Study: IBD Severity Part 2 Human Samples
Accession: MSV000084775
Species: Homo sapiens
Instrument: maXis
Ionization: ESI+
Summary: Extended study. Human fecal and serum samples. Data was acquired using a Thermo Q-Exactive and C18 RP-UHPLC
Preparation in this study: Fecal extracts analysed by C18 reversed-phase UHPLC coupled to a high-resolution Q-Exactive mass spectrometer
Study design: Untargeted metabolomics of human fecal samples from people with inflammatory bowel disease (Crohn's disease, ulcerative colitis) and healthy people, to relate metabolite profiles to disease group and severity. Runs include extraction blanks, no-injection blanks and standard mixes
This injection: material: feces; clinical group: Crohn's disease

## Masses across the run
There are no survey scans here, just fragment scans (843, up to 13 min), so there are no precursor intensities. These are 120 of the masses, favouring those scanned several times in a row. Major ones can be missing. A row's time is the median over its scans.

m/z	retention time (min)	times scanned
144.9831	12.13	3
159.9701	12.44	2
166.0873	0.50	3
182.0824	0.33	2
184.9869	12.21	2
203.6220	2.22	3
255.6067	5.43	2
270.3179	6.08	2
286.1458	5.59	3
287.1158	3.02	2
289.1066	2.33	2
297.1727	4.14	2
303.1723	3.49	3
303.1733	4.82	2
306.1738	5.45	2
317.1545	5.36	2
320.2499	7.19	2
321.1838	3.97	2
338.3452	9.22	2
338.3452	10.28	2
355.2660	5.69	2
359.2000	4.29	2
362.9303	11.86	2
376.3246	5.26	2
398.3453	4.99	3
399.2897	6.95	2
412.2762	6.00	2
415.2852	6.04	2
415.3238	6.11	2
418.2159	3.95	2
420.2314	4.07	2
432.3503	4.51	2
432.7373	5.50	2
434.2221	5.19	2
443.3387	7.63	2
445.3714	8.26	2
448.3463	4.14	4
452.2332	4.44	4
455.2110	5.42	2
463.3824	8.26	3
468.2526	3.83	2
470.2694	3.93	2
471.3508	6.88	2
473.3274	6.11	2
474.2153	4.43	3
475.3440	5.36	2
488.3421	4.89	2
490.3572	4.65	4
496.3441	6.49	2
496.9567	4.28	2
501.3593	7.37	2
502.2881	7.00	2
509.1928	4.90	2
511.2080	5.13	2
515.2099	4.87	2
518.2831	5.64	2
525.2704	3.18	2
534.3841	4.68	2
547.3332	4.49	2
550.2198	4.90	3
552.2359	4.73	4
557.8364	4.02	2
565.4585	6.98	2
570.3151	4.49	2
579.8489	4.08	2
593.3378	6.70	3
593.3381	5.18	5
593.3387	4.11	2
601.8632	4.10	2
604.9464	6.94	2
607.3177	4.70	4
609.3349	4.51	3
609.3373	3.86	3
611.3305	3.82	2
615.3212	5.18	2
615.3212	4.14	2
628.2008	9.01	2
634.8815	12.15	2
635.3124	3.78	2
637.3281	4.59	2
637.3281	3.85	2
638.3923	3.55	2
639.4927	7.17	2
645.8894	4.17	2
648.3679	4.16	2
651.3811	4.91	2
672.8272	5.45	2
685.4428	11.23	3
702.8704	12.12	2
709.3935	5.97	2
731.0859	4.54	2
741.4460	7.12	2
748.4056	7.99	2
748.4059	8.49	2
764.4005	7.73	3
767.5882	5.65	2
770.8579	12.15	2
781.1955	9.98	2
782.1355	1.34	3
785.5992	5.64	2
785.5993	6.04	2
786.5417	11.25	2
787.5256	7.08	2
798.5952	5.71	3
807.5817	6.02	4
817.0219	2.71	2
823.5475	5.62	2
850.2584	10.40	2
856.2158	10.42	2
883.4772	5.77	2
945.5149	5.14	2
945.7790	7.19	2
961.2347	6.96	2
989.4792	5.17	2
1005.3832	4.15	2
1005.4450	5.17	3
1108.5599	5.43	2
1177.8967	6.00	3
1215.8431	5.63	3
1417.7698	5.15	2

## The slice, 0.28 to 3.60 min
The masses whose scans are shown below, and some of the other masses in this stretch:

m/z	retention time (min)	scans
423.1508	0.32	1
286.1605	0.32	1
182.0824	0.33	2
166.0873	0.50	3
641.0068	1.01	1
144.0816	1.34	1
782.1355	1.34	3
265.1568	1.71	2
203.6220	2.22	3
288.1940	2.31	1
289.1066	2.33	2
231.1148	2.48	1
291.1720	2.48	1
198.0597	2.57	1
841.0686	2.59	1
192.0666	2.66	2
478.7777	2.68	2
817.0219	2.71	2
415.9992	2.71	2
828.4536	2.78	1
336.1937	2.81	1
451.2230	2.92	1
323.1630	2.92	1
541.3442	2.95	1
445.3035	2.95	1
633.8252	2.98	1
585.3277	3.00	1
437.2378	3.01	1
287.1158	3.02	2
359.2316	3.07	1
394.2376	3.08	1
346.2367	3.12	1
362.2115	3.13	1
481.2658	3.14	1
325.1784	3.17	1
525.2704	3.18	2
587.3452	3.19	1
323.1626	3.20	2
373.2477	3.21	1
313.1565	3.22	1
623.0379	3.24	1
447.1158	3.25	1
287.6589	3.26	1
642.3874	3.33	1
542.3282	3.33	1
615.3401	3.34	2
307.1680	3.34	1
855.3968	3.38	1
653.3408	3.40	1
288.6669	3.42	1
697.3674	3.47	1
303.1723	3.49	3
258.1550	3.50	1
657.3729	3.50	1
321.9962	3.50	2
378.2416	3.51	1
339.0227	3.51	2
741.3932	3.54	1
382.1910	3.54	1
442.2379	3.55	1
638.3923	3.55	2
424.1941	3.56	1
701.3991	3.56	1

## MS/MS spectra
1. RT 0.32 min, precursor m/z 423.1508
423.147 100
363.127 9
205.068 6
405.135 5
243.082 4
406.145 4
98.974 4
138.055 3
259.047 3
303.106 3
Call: C15H28NaO12+; most likely C15H28O12 as [M+Na]+. No structure assigned. A better scan would help confirm this. Estimated probability 0.87.
Assigned peaks: 205.068: C6H14NaO6+ | 243.082: C9H16NaO6+ | 303.106: C13H19O8+ | 405.135: C15H26NaO11+ (H2O lost) | 423.147: precursor

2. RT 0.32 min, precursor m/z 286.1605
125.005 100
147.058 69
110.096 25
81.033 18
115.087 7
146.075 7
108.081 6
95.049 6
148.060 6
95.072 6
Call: C13H24N3O2S+; most likely C13H23N3O2S as [M+H]+. No structure assigned. Estimated probability 0.96.
Assigned peaks: 81.033: C5H5O+ | 95.049: C6H7O+ | 108.081: C7H10N+ | 110.096: C7H12N+ | 125.005: C6H5OS+ | 146.075: C5H12N3S+ | 147.058: C5H11N2OS+
Structure candidates for C13H23N3O2S [M+H]+, most likely first: CNC(C=O)NCCSCc1ccc(CN(C)C)o1 (0.08) | CN(C)Cc1ccc(CSCCNC(=O)N(C)C)o1 (in silico) (0.06) | none of these (0.86)

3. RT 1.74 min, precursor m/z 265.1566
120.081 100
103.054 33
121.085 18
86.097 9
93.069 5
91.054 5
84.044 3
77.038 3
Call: [M+H]+ of C14H20N2O3; probably Phenylalanylvaline, CC(C)C(NC(=O)C(N)Cc1ccccc1)C(=O)O or a near isomer. Estimated probability 0.75. Likely class: Carboxylic acids and derivatives.
Assigned peaks: 86.097: C5H12N+ | 91.054: C7H7+ | 103.054: C8H7+ | 120.081: C8H10N+

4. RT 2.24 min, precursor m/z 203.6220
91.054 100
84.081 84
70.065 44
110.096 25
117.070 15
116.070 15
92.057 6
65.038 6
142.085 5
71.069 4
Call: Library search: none. No formula scored well.

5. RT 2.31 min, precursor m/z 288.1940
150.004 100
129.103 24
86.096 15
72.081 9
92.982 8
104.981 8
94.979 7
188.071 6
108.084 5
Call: Best ion formula, uncertain: C13H26N3O4+. This spectrum alone may not be enough to confirm it. Much of the strong signal is not assigned to this ion.

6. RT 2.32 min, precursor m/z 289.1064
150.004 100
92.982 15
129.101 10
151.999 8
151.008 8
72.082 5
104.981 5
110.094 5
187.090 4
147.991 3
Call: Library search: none. Ranked ion formulas (unconfirmed): C12H21N2O2S2+, score 0.16.

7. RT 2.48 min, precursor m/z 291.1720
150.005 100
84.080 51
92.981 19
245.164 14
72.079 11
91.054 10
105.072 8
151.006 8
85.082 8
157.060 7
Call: Best ion formula, uncertain: C16H23N2O3+. Estimated probability 0.56.
Assigned peaks: 84.080: C5H10N+ | 91.054: C7H7+ | 157.060: C6H9N2O3+ | 245.164: C15H21N2O+ (CH2O2 lost)

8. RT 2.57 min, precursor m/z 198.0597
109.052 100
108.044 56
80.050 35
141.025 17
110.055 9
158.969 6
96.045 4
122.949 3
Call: Composition C9H12NO2S+; not identified further. Estimated probability 1.00.
Assigned peaks: 80.050: C5H6N+ | 108.044: C6H6NO+ (C3H6OS lost) | 109.052: C6H7NO+• | 141.025: C6H7NOS+•

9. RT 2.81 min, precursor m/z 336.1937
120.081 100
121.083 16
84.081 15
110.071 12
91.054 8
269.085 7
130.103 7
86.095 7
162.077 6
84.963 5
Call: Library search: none. No formula scored well. By mass alone: 120.081 C8H10N+, 110.071 C5H8N3+, 91.054 C7H7+, 84.081 C5H10N+.

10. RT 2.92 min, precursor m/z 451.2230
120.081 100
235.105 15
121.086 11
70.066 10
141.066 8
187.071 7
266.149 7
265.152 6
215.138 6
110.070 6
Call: C21H31N4O7+; most likely C21H30N4O7 as [M+H]+. No structure assigned. Estimated probability 0.93. Likely class: Polypeptides.
Assigned peaks: 70.066: C4H8N+ | 120.081: C8H10N+ | 141.066: C6H9N2O2+ | 187.071: C7H11N2O4+ | 215.138: C10H19N2O3+ | 266.149: C13H20N3O3+
Structure candidates for C21H30N4O7 [M+H]+, most likely first: CC(N)C(=O)NC(CC(=O)O)C(=O)NC(Cc1ccccc1)C(=O)NC(C(=O)O)C(C)C (in silico) (0.18) | none of these (0.82)

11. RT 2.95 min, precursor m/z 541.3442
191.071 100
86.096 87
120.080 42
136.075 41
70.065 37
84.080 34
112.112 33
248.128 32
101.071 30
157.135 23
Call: Best ion formula, uncertain: C30H45N4O5+. A better scan would help confirm this. Estimated probability 0.57.
Assigned peaks: 70.065: C4H8N+ | 84.080: C5H10N+ | 86.096: C5H12N+ | 101.071: C4H9N2O+ | 112.112: C7H14N+ | 120.080: C8H10N+ | 136.075: C8H10NO+ | 191.071: C11H11O3+ | 248.128: C14H18NO3+

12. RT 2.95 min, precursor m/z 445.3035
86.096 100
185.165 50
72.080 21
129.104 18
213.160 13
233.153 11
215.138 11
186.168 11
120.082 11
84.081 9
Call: Best ion formula, uncertain: C21H41N4O6+. A better scan would help confirm this. Estimated probability 0.59.
Assigned peaks: 72.080: C4H10N+ | 84.081: C5H10N+ | 86.096: C5H12N+ | 185.165: C10H21N2O+ | 213.160: C11H21N2O2+ | 215.138: C10H19N2O3+ | 233.153: C15H21O2+

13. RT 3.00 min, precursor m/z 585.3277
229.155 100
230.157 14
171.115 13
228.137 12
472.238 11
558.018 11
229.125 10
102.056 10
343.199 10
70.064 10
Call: Best ion formula, uncertain: C26H45N6O9+. Estimated probability 0.52.
Assigned peaks: 70.064: C4H8N+ | 228.137: C15H18NO+ | 229.155: C11H21N2O3+ | 472.238: C20H34N5O8+

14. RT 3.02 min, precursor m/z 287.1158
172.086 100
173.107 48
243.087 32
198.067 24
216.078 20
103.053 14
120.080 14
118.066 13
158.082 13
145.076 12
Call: [M+H]+ of C14H14N4O3, probably 10-(2-hydroxyethyl)-7,8-dimethylbenzo[g]pteridine-2,4-dione, Cc1cc2nc3c(=O)[nH]c(=O)nc-3n(CCO)c2cc1C. Estimated probability 0.75. Likely class: Pteridines and derivatives.
Assigned peaks: 103.053: C8H7+ | 118.066: C8H8N+ | 120.080: C8H10N+ | 145.076: C9H9N2+ | 172.086: C10H10N3+ | 173.107: C11H13N2+ | 243.087: C12H11N4O2+ (C2H4O lost)
Structure candidates for C14H14N4O3 [M+H]+, most likely first: 10-(2-hydroxyethyl)-7,8-dimethylbenzo[g]pteridine-2,4-dione, Cc1cc2nc3c(=O)[nH]c(=O)nc-3n(CCO)c2cc1C (0.75) | none of these (0.25)

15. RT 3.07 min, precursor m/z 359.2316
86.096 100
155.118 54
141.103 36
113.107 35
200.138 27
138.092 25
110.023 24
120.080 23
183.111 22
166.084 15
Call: C16H31N4O5+; most likely C16H30N4O5 as [M+H]+. No structure assigned. Estimated probability 0.91. Likely class: Polypeptides.
Assigned peaks: 86.096: C5H12N+ | 110.023: C5H4NO2+ | 113.107: C6H13N2+ | 120.080: C8H10N+ | 155.118: C8H15N2O+ | 200.138: C9H18N3O2+

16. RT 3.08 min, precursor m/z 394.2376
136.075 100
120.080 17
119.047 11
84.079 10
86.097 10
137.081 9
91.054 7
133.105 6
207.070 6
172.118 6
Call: C20H32N3O5+; most likely C20H31N3O5 as [M+H]+. No structure assigned. Estimated probability 0.80. Likely class: Carboxylic acids and derivatives.
Assigned peaks: 86.097: C5H12N+ | 91.054: C7H7+ | 119.047: C6H5N3+• | 120.080: C8H10N+ | 136.075: C8H10NO+
Structure candidates for C20H31N3O5 [M+H]+, most likely first: Tyr-Val-Ile, CCC(C)C(NC(=O)C(NC(=O)C(N)Cc1ccc(O)cc1)C(C)C)C(=O)O (0.15) | Tyr-Val-Leu, CC(C)CC(NC(=O)C(NC(=O)C(N)Cc1ccc(O)cc1)C(C)C)C(=O)O (0.09) | Tyr-Ile-Val, CCC(C)C(NC(=O)C(N)Cc1ccc(O)cc1)C(=O)NC(C(=O)O)C(C)C (0.09) | Tyr-Leu-Val, CC(C)CC(NC(=O)C(N)Cc1ccc(O)cc1)C(=O)NC(C(=O)O)C(C)C (0.09) | Leu-Tyr-Val, CC(C)CC(N)C(=O)NC(Cc1ccc(O)cc1)C(=O)NC(C(=O)O)C(C)C (0.04) | none of these (0.54)

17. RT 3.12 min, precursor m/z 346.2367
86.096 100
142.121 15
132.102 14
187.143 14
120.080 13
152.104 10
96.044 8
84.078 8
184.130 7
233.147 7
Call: Best ion formula, uncertain: C16H32N3O5+. This spectrum alone may not be enough to confirm it. Estimated probability 0.67.
Assigned peaks: 86.096: C5H12N+ | 96.044: C5H6NO+ | 120.080: C8H10N+ | 132.102: C6H14NO2+ | 187.143: C9H19N2O2+

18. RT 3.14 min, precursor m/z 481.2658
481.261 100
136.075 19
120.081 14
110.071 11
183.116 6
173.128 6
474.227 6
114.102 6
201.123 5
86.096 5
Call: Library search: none. No formula scored well. By mass alone: 136.075 C8H10NO+, 120.081 C8H10N+, 114.102 C5H12N3+, 110.071 C5H8N3+, 86.096 C5H12N+.

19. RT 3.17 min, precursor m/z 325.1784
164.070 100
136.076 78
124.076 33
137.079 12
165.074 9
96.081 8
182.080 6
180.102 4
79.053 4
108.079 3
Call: Best ion formula, uncertain: C16H25N2O5+. This spectrum alone may not be enough to confirm it. Estimated probability 0.71.
Assigned peaks: 96.081: C6H10N+ | 124.076: C7H10NO+ | 136.076: C8H10NO+ | 164.070: C9H10NO2+ | 182.080: C9H12NO3+

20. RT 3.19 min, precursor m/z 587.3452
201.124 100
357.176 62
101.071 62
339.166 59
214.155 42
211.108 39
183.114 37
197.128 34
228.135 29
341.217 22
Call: C26H47N6O9+; most likely C26H46N6O9 as [M+H]+. No structure assigned. Estimated probability 0.95. Likely class: Carboxylic acids and derivatives.
Assigned peaks: 101.071: C4H9N2O+ | 197.128: C10H17N2O2+ | 201.124: C9H17N2O3+ | 211.108: C10H15N2O3+ | 214.155: C10H20N3O2+ | 357.176: C15H25N4O6+

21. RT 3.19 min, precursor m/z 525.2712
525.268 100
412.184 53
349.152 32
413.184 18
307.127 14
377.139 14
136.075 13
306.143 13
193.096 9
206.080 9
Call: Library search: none. No formula scored well. By mass alone: 136.075 C8H10NO+.

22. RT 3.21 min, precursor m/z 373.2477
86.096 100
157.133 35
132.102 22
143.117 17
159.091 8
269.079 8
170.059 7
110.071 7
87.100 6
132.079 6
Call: C17H33N4O5+; most likely C17H32N4O5 as [M+H]+. No structure assigned. Estimated probability 0.92. Likely class: Polypeptides.
Assigned peaks: 86.096: C5H12N+ | 110.071: C5H8N3+ | 132.102: C6H14NO2+ | 143.117: C7H15N2O+ | 157.133: C8H17N2O+ | 159.091: C10H11N2+

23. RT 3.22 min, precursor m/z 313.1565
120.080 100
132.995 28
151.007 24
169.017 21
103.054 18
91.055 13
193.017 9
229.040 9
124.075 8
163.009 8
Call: C18H21N2O3+; most likely C18H20N2O3 as [M+H]+. No structure assigned. Estimated probability 0.90. Likely class: Carboxylic acids and derivatives.
Assigned peaks: 103.054: C8H7+ | 120.080: C8H10N+ | 124.075: C7H10NO+
Structure candidates for C18H20N2O3 [M+H]+, most likely first: Phe-Phe, NC(Cc1ccccc1)C(=O)NC(Cc1ccccc1)C(=O)O (0.23) | none of these (0.77)

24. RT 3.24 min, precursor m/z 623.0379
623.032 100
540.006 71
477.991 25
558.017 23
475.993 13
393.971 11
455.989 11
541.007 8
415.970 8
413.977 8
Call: Likely inorganic or metal-containing ion. A better scan would help confirm this. Estimated probability 0.78.

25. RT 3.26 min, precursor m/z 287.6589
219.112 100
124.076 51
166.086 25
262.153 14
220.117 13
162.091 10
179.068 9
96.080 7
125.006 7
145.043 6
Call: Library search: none. No formula scored well.

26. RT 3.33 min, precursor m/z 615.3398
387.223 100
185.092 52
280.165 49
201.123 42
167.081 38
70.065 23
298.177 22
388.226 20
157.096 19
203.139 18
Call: C27H47N6O10+; most likely C27H46N6O10 as [M+H]+. No structure assigned. Estimated probability 0.98. Likely class: Polypeptides.
Assigned peaks: 70.065: C4H8N+ | 157.096: C7H13N2O2+ | 167.081: C8H11N2O2+ | 185.092: C8H13N2O3+ | 201.123: C9H17N2O3+ | 203.139: C9H19N2O3+ | 280.165: C14H22N3O3+ | 298.177: C14H24N3O4+

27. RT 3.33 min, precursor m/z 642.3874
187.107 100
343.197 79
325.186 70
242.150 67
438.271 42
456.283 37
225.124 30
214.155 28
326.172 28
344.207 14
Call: C29H52N7O9+; most likely C29H51N7O9 as [M+H]+. No structure assigned. Estimated probability 0.93.
Assigned peaks: 187.107: C8H15N2O3+ | 214.155: C10H20N3O2+ | 242.150: C11H20N3O3+ | 326.172: C16H20N7O+ | 438.271: C21H36N5O5+ | 456.283: C26H38N3O4+

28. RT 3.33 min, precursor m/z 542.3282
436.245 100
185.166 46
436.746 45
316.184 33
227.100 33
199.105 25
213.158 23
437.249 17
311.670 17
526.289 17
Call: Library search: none. No formula scored well.

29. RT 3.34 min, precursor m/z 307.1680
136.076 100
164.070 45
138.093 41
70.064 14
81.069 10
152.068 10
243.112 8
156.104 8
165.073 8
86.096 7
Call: Composition C16H23N2O4+; not identified further. A better scan would help confirm this. Estimated probability 0.95.
Assigned peaks: 70.064: C4H8N+ | 81.069: C6H9+ | 86.096: C5H12N+ | 136.076: C8H10NO+ | 164.070: C9H10NO2+ | 243.112: C14H15N2O2+

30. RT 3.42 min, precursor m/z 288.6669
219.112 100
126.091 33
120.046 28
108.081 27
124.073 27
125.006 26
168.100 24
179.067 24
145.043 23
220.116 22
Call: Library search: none. No formula scored well.

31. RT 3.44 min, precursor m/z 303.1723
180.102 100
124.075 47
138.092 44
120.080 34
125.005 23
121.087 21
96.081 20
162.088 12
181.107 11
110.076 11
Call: C17H23N2O3+; most likely C17H22N2O3 as [M+H]+. No structure assigned. Estimated probability 0.77.
Assigned peaks: 96.081: C6H10N+ | 120.080: C8H10N+ | 124.075: C7H10NO+ | 180.102: C10H14NO2+

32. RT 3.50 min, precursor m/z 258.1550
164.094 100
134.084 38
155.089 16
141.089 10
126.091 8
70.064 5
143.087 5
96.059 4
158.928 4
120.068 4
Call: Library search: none. No formula scored well. By mass alone: 70.064 C4H8N+.

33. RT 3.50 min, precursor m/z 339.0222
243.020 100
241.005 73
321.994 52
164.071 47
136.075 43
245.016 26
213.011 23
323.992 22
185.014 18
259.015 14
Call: Level 3: C14H11ClN2O4S | [M+H]+ | chlorthalidone or isomer | Clc1ccc(C2(O)NC(=O)c3ccccc32)cc1S(N)(=O)=O. Class: Organoheterocyclic compounds / Isoindoles and derivatives.
Assigned peaks: 243.020: C14H8ClO2+ (H4N2O2S lost) | 321.994: C14H9ClNO4S+ (NH3 lost)

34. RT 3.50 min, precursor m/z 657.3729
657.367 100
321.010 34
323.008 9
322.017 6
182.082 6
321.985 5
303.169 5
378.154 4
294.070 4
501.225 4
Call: Composition C28H58NaO15+; not identified further. This ion alone may not settle the call.

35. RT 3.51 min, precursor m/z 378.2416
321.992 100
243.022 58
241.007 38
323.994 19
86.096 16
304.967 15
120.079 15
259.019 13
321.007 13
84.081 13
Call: Composition C20H32N3O4+; not identified further. A better scan would help confirm this. Much of the strong signal is not assigned to this ion.

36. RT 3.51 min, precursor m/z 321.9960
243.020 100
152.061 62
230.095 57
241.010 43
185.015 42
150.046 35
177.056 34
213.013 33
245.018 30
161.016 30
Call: Elutes with scan 33, and together they fit one molecule, C14H11ClN2O4S, as [M+H]+ there and [M+H-NH3]+ here. So this ion is probably C14H9ClNO4S+.
Assigned peaks: 152.061: C12H8+• | 161.016: C10H6Cl+ | 177.056: C13H7N+• | 185.015: C12H6Cl+ | 243.020: C14H8ClO2+ (HNO2S lost)
Structure candidates, most likely first: NS(=O)(=O)c1cc2c(cc1Cl)C(=O)c1ccccc1C2=O as [M+H]+ (in silico) (0.17) | 2-(4-chloro-3-sulfamoylbenzoyl)benzoic acid, NS(=O)(=O)c1cc(C(=O)c2ccccc2C(=O)O)ccc1Cl as [M+H-H2O]+ (0.03) | none of these (0.80)

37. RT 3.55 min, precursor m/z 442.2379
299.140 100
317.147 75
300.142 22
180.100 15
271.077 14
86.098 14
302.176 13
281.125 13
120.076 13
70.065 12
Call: Best ion formula, uncertain: C24H32N3O5+. Estimated probability 0.54.
Assigned peaks: 70.065: C4H8N+ | 120.076: C3H10N3O2+ | 281.125: C14H19NO5+• | 299.140: C17H19N2O3+ | 302.176: C18H24NO3+

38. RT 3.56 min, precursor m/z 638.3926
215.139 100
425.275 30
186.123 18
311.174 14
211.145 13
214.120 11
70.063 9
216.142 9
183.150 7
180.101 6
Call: C30H52N7O8+; most likely C30H51N7O8 as [M+H]+. No structure assigned. Estimated probability 0.89. Likely class: Polypeptides.
Assigned peaks: 180.101: C10H14NO2+ | 186.123: C8H16N3O2+ | 215.139: C10H19N2O3+ | 311.174: C19H23N2O2+ | 425.275: C21H37N4O5+

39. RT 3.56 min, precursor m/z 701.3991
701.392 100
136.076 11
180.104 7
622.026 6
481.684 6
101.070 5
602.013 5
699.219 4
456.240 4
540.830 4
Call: Composition C30H62NaO16+; not identified further. This ion alone may not settle the call.

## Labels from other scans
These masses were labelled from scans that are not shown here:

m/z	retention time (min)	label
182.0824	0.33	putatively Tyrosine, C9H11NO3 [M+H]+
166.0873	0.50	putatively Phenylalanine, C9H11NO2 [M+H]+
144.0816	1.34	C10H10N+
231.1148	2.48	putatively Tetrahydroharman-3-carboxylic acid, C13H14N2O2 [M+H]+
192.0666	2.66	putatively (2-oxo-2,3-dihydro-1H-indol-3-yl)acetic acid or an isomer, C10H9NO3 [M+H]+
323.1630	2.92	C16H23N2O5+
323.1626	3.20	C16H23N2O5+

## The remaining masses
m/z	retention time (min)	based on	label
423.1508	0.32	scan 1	probably C15H28O12 [M+Na]+
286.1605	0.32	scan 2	probably C13H23N3O2S [M+H]+
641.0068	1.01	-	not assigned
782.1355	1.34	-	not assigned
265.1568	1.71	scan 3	likely Phenylalanylvaline or an isomer, C14H20N2O3 [M+H]+
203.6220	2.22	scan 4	not assigned
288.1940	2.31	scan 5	tentatively C13H26N3O4+ (the spectrum may be mixed)
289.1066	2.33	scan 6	not assigned
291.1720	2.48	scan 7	tentatively C16H23N2O3+
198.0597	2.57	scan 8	C9H12NO2S+
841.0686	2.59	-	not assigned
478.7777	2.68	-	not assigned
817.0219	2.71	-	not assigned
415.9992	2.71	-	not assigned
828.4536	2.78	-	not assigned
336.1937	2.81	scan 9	not assigned
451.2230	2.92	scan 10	probably C21H30N4O7 [M+H]+
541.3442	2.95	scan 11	tentatively C30H45N4O5+
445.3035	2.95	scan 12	tentatively C21H41N4O6+
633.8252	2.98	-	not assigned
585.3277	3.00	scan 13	tentatively C26H45N6O9+
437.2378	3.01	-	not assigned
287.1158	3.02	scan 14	likely 10-(2-hydroxyethyl)-7,8-dimethylbenzo[g]pteridine-2,4-dione, C14H14N4O3 [M+H]+
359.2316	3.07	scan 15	probably C16H30N4O5 [M+H]+
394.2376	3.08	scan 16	probably C20H31N3O5 [M+H]+
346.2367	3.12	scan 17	tentatively C16H32N3O5+
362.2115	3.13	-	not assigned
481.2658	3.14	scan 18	not assigned
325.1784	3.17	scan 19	tentatively C16H25N2O5+
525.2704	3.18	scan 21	not assigned
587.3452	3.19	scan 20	probably C26H46N6O9 [M+H]+
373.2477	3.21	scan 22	probably C17H32N4O5 [M+H]+
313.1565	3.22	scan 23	probably C18H20N2O3 [M+H]+
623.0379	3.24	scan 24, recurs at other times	probably an inorganic or metal-containing ion (perhaps background, or a peak's tail)
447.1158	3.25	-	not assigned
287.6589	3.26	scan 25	not assigned
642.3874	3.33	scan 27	probably C29H51N7O9 [M+H]+
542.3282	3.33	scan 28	not assigned
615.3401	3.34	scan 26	probably C27H46N6O10 [M+H]+
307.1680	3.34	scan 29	probably C16H23N2O4+
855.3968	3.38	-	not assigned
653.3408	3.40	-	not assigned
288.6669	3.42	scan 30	not assigned
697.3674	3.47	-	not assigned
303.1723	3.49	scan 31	probably C17H22N2O3 [M+H]+
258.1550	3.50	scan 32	not assigned
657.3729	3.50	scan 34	probably C28H58NaO15+
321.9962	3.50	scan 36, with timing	probably [M+H-NH3]+ of the molecule that gives 339.0227 (tentatively chlorthalidone or an isomer)
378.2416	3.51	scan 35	probably C20H32N3O4+ (the spectrum may be mixed)
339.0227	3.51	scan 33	tentatively chlorthalidone or an isomer, C14H11ClN2O4S [M+H]+
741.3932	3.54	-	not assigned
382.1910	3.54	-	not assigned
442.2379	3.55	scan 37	tentatively C24H32N3O5+
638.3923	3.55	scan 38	probably C30H51N7O8 [M+H]+
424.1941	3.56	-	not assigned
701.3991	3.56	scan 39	probably C30H62NaO16+

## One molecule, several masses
- At 3.51 min, 2 masses probably come from one molecule, tentatively chlorthalidone or an isomer (C14H11ClN2O4S): 339.0227 [M+H]+ and 321.9962 [M+H-NH3]+.